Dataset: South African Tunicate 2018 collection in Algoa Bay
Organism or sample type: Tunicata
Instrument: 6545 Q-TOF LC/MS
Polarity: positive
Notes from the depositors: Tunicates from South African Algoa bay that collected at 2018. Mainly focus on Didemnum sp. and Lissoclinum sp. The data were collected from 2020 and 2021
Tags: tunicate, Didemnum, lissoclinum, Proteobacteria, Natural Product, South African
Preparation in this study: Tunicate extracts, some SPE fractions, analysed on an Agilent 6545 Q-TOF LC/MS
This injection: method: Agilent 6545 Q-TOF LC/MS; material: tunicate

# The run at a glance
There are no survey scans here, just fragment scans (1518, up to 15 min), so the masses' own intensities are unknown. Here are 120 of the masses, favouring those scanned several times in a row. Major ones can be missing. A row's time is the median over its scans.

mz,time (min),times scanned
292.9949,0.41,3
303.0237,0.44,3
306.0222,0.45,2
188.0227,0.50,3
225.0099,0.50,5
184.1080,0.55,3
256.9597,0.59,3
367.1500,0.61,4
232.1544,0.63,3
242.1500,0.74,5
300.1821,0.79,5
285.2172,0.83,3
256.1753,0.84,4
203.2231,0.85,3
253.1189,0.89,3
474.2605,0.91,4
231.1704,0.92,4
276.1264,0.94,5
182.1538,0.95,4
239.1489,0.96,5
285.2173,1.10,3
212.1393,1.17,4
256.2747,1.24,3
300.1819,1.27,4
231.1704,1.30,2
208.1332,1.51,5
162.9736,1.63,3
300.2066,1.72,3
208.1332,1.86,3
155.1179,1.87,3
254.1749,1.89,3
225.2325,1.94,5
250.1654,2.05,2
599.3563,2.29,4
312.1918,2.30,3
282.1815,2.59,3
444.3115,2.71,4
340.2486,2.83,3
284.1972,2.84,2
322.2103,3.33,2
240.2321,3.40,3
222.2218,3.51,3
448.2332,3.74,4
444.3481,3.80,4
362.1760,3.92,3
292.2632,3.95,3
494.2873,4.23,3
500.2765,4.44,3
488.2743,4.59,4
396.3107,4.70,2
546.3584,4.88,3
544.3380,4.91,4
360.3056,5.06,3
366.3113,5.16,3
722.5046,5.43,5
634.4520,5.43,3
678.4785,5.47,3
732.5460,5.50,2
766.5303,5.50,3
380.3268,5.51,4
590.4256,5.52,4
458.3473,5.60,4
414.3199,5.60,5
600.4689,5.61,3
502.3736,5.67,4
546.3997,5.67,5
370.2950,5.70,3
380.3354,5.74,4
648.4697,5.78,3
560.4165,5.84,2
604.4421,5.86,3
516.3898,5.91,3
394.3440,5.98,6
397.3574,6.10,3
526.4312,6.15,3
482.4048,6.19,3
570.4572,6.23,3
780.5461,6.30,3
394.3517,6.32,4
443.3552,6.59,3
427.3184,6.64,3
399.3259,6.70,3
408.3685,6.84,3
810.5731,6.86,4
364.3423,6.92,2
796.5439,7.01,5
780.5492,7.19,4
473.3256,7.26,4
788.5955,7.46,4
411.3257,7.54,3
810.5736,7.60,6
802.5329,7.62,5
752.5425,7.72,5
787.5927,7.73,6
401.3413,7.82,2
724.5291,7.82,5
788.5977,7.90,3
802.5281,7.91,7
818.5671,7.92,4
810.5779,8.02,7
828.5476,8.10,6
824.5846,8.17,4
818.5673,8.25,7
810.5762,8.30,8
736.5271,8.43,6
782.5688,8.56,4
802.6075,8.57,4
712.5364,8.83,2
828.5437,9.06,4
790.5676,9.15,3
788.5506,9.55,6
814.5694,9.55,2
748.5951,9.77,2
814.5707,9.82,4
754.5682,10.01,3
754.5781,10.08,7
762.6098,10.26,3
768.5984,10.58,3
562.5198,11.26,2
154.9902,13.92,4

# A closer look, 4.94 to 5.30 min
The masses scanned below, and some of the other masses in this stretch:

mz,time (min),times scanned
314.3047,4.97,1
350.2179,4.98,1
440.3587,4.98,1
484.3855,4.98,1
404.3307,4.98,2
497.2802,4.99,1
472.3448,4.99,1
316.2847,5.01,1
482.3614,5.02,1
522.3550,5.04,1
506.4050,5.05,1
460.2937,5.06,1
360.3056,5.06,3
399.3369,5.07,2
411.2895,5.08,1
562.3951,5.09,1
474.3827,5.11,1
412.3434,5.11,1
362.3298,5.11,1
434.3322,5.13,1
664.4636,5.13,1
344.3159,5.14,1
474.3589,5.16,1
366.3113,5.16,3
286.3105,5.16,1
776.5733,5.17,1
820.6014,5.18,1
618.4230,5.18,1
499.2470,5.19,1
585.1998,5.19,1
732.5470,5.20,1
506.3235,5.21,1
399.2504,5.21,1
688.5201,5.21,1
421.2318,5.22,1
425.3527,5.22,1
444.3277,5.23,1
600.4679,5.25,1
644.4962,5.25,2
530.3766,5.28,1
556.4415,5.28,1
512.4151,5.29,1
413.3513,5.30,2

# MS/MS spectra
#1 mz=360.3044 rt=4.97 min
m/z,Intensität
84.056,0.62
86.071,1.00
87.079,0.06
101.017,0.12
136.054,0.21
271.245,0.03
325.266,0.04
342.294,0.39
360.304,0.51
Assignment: Mass differences fit H2O to 342.294. Candidate ion formulas, none certain: C19H42N3OS+, score 0.69. The first would be C19H41N3OS as [M+H]+. Assuming C19H42N3OS+: fragments: 342.294 C19H40N3S+, 136.054 C3H10N3OS+, 101.017 C3H5N2S+, 86.071 C3H8N3+, 84.056 C3H6N3+. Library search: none.

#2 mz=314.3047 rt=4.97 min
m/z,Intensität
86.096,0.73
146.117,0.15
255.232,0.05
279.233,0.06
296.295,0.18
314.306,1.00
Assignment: Ion formula probably C19H40NO2+. Estimated probability 0.78.
Assigned peaks: 314.306 precursor; 296.295 C19H38NO+ (loss of H2O); 255.232 C16H31O2+ (loss of C3H9N); 146.117 C7H16NO2+; 86.096 C5H12N+
Ranked candidates for C19H39NO2 [M+H]+: dodecyl 3-(diethylamino)propanoate, CCCCCCCCCCCCOC(=O)CCN(CC)CC 0.25; other 0.75

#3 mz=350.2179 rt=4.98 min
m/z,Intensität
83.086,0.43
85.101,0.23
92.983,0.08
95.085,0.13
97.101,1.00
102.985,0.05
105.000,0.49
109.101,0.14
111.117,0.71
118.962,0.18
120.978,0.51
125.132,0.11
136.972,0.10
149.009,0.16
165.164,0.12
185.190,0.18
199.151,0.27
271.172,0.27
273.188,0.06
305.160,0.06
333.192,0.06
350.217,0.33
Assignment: By mass alone: 125.132 C9H17+, 111.117 C8H15+, 109.101 C8H13+, 97.101 C7H13+, 95.085 C7H11+, 85.101 C6H13+, 83.086 C6H11+. Candidate ion formulas, none certain: C17H36NO2S2+, score 0.43. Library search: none.

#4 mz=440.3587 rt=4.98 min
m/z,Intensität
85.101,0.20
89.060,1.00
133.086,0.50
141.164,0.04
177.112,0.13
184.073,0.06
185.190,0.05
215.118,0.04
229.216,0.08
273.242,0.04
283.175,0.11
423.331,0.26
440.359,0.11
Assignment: C22H50NO7+; most likely C22H46O7 as [M+NH4]+. No structure assigned. Estimated probability 0.98. Likely class: Organooxygen compounds.
Assigned peaks: 440.359 precursor; 423.331 C22H47O7+ (loss of NH3); 283.175 C12H27O7+; 229.216 C14H29O2+; 185.190 C12H25O+; 177.112 C8H17O4+; 133.086 C6H13O3+; 89.060 C4H9O2+; 85.101 C6H13+
Ranked candidates for C22H46O7 [M+NH4]+: CCCCCCCCCCOCCOCCOCCOCCOCCOCCO 0.45; CC(C)CCCCCCCOCCOCCOCCOCCOCCOCCO 0.06; other 0.49

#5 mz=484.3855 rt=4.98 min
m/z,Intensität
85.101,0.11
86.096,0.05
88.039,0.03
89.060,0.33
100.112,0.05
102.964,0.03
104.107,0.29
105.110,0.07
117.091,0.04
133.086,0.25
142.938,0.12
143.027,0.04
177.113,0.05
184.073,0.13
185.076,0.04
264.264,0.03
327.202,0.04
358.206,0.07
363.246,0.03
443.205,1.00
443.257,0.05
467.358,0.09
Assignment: Ion formula probably C24H54NO8+. This scan alone may not settle the call.

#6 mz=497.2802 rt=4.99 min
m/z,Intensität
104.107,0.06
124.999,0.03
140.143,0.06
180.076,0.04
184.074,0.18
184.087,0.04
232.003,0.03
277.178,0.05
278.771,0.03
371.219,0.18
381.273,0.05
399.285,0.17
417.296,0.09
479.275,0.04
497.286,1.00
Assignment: By mass alone: 140.143 C9H18N+, 104.107 C5H14NO+. Often a marker: 104.107 (choline); isomers are possible. No confident formula. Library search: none.

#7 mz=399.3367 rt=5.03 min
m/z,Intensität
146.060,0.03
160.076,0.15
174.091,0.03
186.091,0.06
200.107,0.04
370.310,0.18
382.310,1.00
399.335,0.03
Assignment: C26H43N2O+; most likely C26H42N2O as [M+H]+. No structure assigned. Estimated probability 0.82.
Assigned peaks: 399.335 precursor; 382.310 C26H40NO+ (loss of NH3); 370.310 C25H40NO+ (loss of CH3N); 186.091 C12H12NO+; 160.076 C10H10NO+

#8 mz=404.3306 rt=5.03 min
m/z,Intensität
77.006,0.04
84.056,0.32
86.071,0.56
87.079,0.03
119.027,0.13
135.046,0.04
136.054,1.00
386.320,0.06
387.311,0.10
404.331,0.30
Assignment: By mass alone: 86.071 C3H8N3+, 84.056 C3H6N3+. Candidate ion formulas, none certain: C21H46N3O2S+, score 0.11. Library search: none.

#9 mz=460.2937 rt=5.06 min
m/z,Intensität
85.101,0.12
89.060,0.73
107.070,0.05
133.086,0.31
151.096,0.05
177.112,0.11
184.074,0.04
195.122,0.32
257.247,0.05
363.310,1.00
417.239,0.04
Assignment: [M+NH4]+ of C20H42O8S; probably CCCCCCCCCCCCOCCOCCOCCOCCOS(=O)(=O)O or a near isomer. Estimated probability 0.75.
Assigned peaks: 363.310 C20H43O5+ (loss of H3NO3S); 257.247 C16H33O2+; 195.122 C8H19O5+; 177.112 C8H17O4+; 151.096 C6H15O4+; 133.086 C6H13O3+; 107.070 C4H11O3+; 89.060 C4H9O2+; 85.101 C6H13+

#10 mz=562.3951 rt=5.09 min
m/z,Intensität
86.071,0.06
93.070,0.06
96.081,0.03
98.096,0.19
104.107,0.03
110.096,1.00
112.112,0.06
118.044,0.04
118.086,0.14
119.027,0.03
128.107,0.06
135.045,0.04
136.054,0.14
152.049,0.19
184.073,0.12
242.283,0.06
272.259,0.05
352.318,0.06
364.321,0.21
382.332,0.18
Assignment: Mass differences fit C6H12O6 to 382.332. By mass alone: 128.107 C7H14NO+, 118.086 C5H12NO2+, 112.112 C7H14N+, 110.096 C7H12N+, 98.096 C6H12N+, 93.070 C7H9+, 86.071 C3H8N3+. No confident formula. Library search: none.

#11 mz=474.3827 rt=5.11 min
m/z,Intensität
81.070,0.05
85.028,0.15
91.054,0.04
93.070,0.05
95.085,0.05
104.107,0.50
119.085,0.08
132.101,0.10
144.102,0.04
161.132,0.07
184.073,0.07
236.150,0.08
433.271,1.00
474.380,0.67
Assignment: By mass alone: 161.132 C12H17+, 119.085 C9H11+, 104.107 C5H14NO+, 85.028 C4H5O2+, 81.070 C6H9+. Often a marker: 104.107 (choline); isomers are possible. No confident formula. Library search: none.

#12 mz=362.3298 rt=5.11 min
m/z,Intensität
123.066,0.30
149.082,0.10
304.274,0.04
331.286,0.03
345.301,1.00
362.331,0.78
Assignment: By mass alone: 149.082 C7H9N4+, 123.066 C5H7N4+. No confident formula. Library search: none.

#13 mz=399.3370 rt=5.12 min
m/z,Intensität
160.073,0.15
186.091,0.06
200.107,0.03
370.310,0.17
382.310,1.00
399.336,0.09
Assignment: C26H43N2O+; most likely C26H42N2O as [M+H]+. No structure assigned. Estimated probability 0.82.
Assigned peaks: 399.336 precursor; 382.310 C26H40NO+ (loss of NH3); 370.310 C25H40NO+ (loss of CH3N); 186.091 C12H12NO+

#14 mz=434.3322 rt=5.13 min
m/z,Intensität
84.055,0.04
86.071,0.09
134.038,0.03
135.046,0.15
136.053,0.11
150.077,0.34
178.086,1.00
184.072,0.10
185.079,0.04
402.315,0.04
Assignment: By mass alone: 150.077 C6H8N5+, 86.071 C3H8N3+. No confident formula. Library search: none.

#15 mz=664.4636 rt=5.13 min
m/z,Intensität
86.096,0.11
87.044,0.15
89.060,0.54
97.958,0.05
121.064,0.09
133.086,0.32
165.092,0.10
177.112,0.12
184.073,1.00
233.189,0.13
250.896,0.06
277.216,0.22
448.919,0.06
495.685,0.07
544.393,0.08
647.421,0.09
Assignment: By mass alone: 165.092 C10H13O2+, 133.086 C6H13O3+, 89.060 C4H9O2+, 87.044 C4H7O2+, 86.096 C5H12N+. Often a marker: 133.086 (polyethylene glycol unit), 89.060 (polyethylene glycol unit); isomers are possible. No confident formula. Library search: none.

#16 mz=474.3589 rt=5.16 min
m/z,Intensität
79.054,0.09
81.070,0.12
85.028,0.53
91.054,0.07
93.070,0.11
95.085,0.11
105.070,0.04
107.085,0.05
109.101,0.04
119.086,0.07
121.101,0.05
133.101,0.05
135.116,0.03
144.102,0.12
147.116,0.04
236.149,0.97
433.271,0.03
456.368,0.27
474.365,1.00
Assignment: By mass alone: 144.102 C7H14NO2+, 133.101 C10H13+, 121.101 C9H13+, 119.086 C9H11+, 95.085 C7H11+, 93.070 C7H9+, 91.054 C7H7+, 85.028 C4H5O2+, 81.070 C6H9+, 79.054 C6H7+. No confident formula. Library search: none.

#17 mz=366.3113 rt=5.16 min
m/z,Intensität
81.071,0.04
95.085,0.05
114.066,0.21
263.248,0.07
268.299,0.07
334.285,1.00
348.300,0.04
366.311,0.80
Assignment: Ion formula probably C21H40N3O2+. Estimated probability 0.77.
Assigned peaks: 366.311 precursor; 334.285 C20H36N3O+ (loss of CH4O); 268.299 C18H38N+ (loss of C3H2N2O2); 263.248 C17H31N2+; 114.066 C4H8N3O+; 95.085 C7H11+

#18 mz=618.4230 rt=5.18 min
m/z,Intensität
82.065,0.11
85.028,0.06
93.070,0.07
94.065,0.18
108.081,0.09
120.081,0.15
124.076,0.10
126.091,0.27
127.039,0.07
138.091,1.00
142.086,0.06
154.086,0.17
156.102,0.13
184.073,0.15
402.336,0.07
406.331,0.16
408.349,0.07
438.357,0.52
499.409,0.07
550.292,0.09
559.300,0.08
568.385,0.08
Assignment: Probably HexCer 26:2;O4, C32H59NO10, as [M+H]+. Estimated probability 0.79.
Assigned peaks: 568.385 C31H54NO8+; 438.357 C26H48NO4+; 406.331 C25H44NO3+; 156.102 C8H14NO2+; 154.086 C8H12NO2+; 142.086 C7H12NO2+; 138.091 C8H12NO+; 127.039 C6H7O3+; 126.091 C7H12NO+; 124.076 C7H10NO+; 120.081 C8H10N+; 108.081 C7H10N+; 94.065 C6H8N+; 93.070 C7H9+; 85.028 C4H5O2+; 82.065 C5H8N+

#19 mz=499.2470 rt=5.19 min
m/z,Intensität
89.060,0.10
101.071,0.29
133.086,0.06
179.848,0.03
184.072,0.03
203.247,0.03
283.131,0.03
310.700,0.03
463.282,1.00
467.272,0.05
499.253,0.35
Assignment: By mass alone: 133.086 C6H13O3+, 101.071 C4H9N2O+, 89.060 C4H9O2+. No confident formula. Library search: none.

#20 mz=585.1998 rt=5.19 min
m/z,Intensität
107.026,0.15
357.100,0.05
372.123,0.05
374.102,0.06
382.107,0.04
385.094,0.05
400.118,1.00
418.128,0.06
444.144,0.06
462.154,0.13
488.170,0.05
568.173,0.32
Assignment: Mass differences fit NH3 to 568.173. Candidate ion formulas, none certain: C30H34ClN2O8+, score 0.11. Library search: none.

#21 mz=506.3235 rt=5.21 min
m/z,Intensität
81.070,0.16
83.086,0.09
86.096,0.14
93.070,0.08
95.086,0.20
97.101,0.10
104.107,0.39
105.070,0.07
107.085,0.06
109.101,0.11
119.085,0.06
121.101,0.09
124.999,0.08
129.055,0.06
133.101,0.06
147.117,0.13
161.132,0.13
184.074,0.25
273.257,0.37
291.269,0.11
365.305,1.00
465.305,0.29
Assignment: The ion is C25H49NO7P+. Estimated probability 1.00. Likely class: Glycerophospholipids.
Assigned peaks: 365.305 C23H41O3+; 291.269 C20H35O+; 273.257 C20H33+; 184.074 C5H15NO4P+; 161.132 C12H17+; 147.117 C11H15+; 133.101 C10H13+; 129.055 C6H9O3+; 124.999 C2H6O4P+; 121.101 C9H13+; 119.085 C9H11+; 109.101 C8H13+; 107.085 C8H11+; 105.070 C8H9+; 104.107 C5H14NO+; 97.101 C7H13+; 95.086 C7H11+; 93.070 C7H9+; 86.096 C5H12N+; 83.086 C6H11+; 81.070 C6H9+

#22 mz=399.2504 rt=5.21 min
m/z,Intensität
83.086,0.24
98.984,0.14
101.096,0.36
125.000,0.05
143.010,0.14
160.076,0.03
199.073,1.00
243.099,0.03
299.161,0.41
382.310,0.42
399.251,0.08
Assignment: [M+H]+ of C18H39O7P, probably Tri(butoxyethyl)phosphate, CCCCOCCOP(=O)(OCCOCCCC)OCCOCCCC. Estimated probability 0.88. Likely class: Organic phosphoric acids and derivatives.
Assigned peaks: 399.251 precursor; 299.161 C12H28O6P+ from *OP(=O)(OCCOCCCC)OCCOCCCC; 199.073 C6H16O5P+; 143.010 C2H8O5P+; 125.000 C2H6O4P+; 101.096 C6H13O+ from *CCOCCCC; 98.984 H4O4P+; 83.086 C6H11+
Ranked candidates for C18H39O7P [M+H]+: Tri(butoxyethyl)phosphate, CCCCOCCOP(=O)(OCCOCCCC)OCCOCCCC 0.88; other 0.12

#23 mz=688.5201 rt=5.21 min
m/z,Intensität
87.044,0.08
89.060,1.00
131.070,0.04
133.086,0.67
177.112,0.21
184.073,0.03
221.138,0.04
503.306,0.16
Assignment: Level 3: related to the [M+NH4]+ ion of Polidocanol, CCCCCCCCCCCCOCCOCCOCCOCCOCCOCCOCCOCCOCCO, with +C4H8O2 (+88.0524 Da). That gives C34H70O12 ([M+NH4]+). The formula is firmer than the structure.
Assigned peaks: 503.306 C22H47O12+; 221.138 C10H21O5+; 177.112 C8H17O4+; 133.086 C6H13O3+; 131.070 C6H11O3+; 89.060 C4H9O2+; 87.044 C4H7O2+

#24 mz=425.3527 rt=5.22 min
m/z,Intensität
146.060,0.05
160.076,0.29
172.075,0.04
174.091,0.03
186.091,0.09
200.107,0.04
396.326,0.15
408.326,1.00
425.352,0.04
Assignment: Ion formula probably C28H45N2O+. Estimated probability 0.80.
Assigned peaks: 425.352 precursor; 408.326 C28H42NO+ (loss of NH3); 396.326 C27H42NO+ (loss of CH3N); 200.107 C13H14NO+; 186.091 C12H12NO+; 160.076 C10H10NO+; 146.060 C9H8NO+

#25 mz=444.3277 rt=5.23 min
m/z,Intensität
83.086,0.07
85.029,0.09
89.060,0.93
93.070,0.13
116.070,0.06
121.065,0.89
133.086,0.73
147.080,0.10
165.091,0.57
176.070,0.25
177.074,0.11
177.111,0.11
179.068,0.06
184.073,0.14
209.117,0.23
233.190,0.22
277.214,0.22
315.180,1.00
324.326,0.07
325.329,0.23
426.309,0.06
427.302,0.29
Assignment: Mass differences fit NH3 to 427.302. By mass alone: 133.086 C6H13O3+, 121.065 C8H9O+, 116.070 C5H10NO2+, 93.070 C7H9+, 89.060 C4H9O2+, 85.029 C4H5O2+, 83.086 C6H11+. Often a marker: 133.086 (polyethylene glycol unit), 89.060 (polyethylene glycol unit); isomers are possible. No confident formula. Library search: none.

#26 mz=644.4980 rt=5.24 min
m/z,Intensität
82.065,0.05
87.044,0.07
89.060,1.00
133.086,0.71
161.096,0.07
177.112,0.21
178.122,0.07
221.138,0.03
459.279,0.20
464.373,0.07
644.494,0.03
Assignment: C32H70NO11+; most likely C32H66O11 as [M+NH4]+. No structure assigned. Estimated probability 0.89. Likely class: Organooxygen compounds.
Assigned peaks: 644.494 precursor; 459.279 C20H43O11+; 178.122 C11H16NO+; 177.112 C8H17O4+; 161.096 C11H13O+; 133.086 C6H13O3+; 89.060 C4H9O2+; 87.044 C4H7O2+
Ranked candidates for C32H66O11 [M+NH4]+: CCCCCCCCCCCCOCCOCCOCCOCCOCCOCCOCCOCCOCCOCCO 0.37; CC(C)CC(C)CC(CC(C)C)OCCOCCOCCOCCOCCOCCOCCOCCOCCOCCO 0.06; CCCCCCCCCCC(C)OCCOCCOCCOCCOCCOCCOCCOCCOCCOCCO (in silico) 0.04; other 0.53

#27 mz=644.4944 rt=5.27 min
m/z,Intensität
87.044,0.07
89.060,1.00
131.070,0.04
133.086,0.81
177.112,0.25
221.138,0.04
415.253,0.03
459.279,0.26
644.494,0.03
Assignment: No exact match. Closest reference: Polidocanol, CCCCCCCCCCCCOCCOCCOCCOCCOCCOCCOCCOCCOCCO ([M+NH4]+ 600.4681), shifted by +44.0262 (+C2H4O). That gives C32H66O11 ([M+NH4]+). The link is tentative.
Assigned peaks: 644.494 precursor; 459.279 C20H43O11+; 415.253 C18H39O10+; 221.138 C10H21O5+; 177.112 C8H17O4+; 133.086 C6H13O3+; 131.070 C6H11O3+; 89.060 C4H9O2+; 87.044 C4H7O2+

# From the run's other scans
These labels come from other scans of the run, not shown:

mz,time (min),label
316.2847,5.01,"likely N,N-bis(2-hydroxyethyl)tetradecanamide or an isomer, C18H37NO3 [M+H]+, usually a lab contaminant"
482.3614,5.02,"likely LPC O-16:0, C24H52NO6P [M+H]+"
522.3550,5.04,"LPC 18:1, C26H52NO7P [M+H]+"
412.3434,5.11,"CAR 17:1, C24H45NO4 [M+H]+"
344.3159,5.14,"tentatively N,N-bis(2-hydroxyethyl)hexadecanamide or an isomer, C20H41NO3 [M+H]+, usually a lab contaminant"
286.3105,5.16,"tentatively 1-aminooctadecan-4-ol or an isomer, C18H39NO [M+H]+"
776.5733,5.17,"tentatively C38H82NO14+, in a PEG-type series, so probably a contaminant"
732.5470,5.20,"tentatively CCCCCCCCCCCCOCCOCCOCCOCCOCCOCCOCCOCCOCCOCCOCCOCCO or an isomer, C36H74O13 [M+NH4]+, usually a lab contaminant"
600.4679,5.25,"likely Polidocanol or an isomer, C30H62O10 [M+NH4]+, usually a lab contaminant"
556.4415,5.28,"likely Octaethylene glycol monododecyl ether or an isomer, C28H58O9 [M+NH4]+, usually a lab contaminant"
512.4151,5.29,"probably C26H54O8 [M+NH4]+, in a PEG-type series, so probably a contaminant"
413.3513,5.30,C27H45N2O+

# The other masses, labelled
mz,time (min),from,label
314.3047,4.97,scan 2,tentatively C19H40NO2+
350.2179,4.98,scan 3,unknown
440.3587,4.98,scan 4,probably C22H46O7 [M+NH4]+
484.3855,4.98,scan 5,tentatively C24H54NO8+
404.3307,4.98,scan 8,unknown
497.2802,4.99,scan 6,unknown
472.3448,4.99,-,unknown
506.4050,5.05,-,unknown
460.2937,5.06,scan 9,"likely CCCCCCCCCCCCOCCOCCOCCOCCOS(=O)(=O)O or an isomer, C20H42O8S [M+NH4]+, usually a lab contaminant"
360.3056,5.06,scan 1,unknown
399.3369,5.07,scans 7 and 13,probably C26H42N2O [M+H]+
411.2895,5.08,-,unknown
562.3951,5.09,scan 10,unknown
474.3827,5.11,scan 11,unknown
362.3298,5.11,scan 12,unknown
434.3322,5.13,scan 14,unknown
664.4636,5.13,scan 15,unknown
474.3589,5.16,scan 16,unknown
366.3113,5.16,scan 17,tentatively C21H40N3O2+
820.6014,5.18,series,"likely an ethoxylated polymer, in a series with steps of C2H4O"
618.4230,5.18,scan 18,"likely HexCer 26:2;O4, C32H59NO10 [M+H]+"
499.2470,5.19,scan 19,unknown
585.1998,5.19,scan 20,unknown
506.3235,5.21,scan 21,C25H49NO7P+
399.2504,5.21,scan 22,"likely Tri(butoxyethyl)phosphate, C18H39O7P [M+H]+, usually a lab contaminant"
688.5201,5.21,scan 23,"probably C34H70O12 [M+NH4]+, in a PEG-type series, so probably a contaminant"
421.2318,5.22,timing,"probably [M+Na]+ of the molecule that gives 399.2504 (likely Tri(butoxyethyl)phosphate), usually a lab contaminant"
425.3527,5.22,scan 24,tentatively C28H45N2O+
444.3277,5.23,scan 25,unknown
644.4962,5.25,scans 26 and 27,"probably C32H66O11 [M+NH4]+, in a PEG-type series, so probably a contaminant"
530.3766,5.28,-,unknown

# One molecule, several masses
- At 5.21 min, 2 masses probably come from one molecule, likely Tri(butoxyethyl)phosphate (C18H39O7P), usually a lab contaminant: 399.2504 [M+H]+ and 421.2318 [M+Na]+.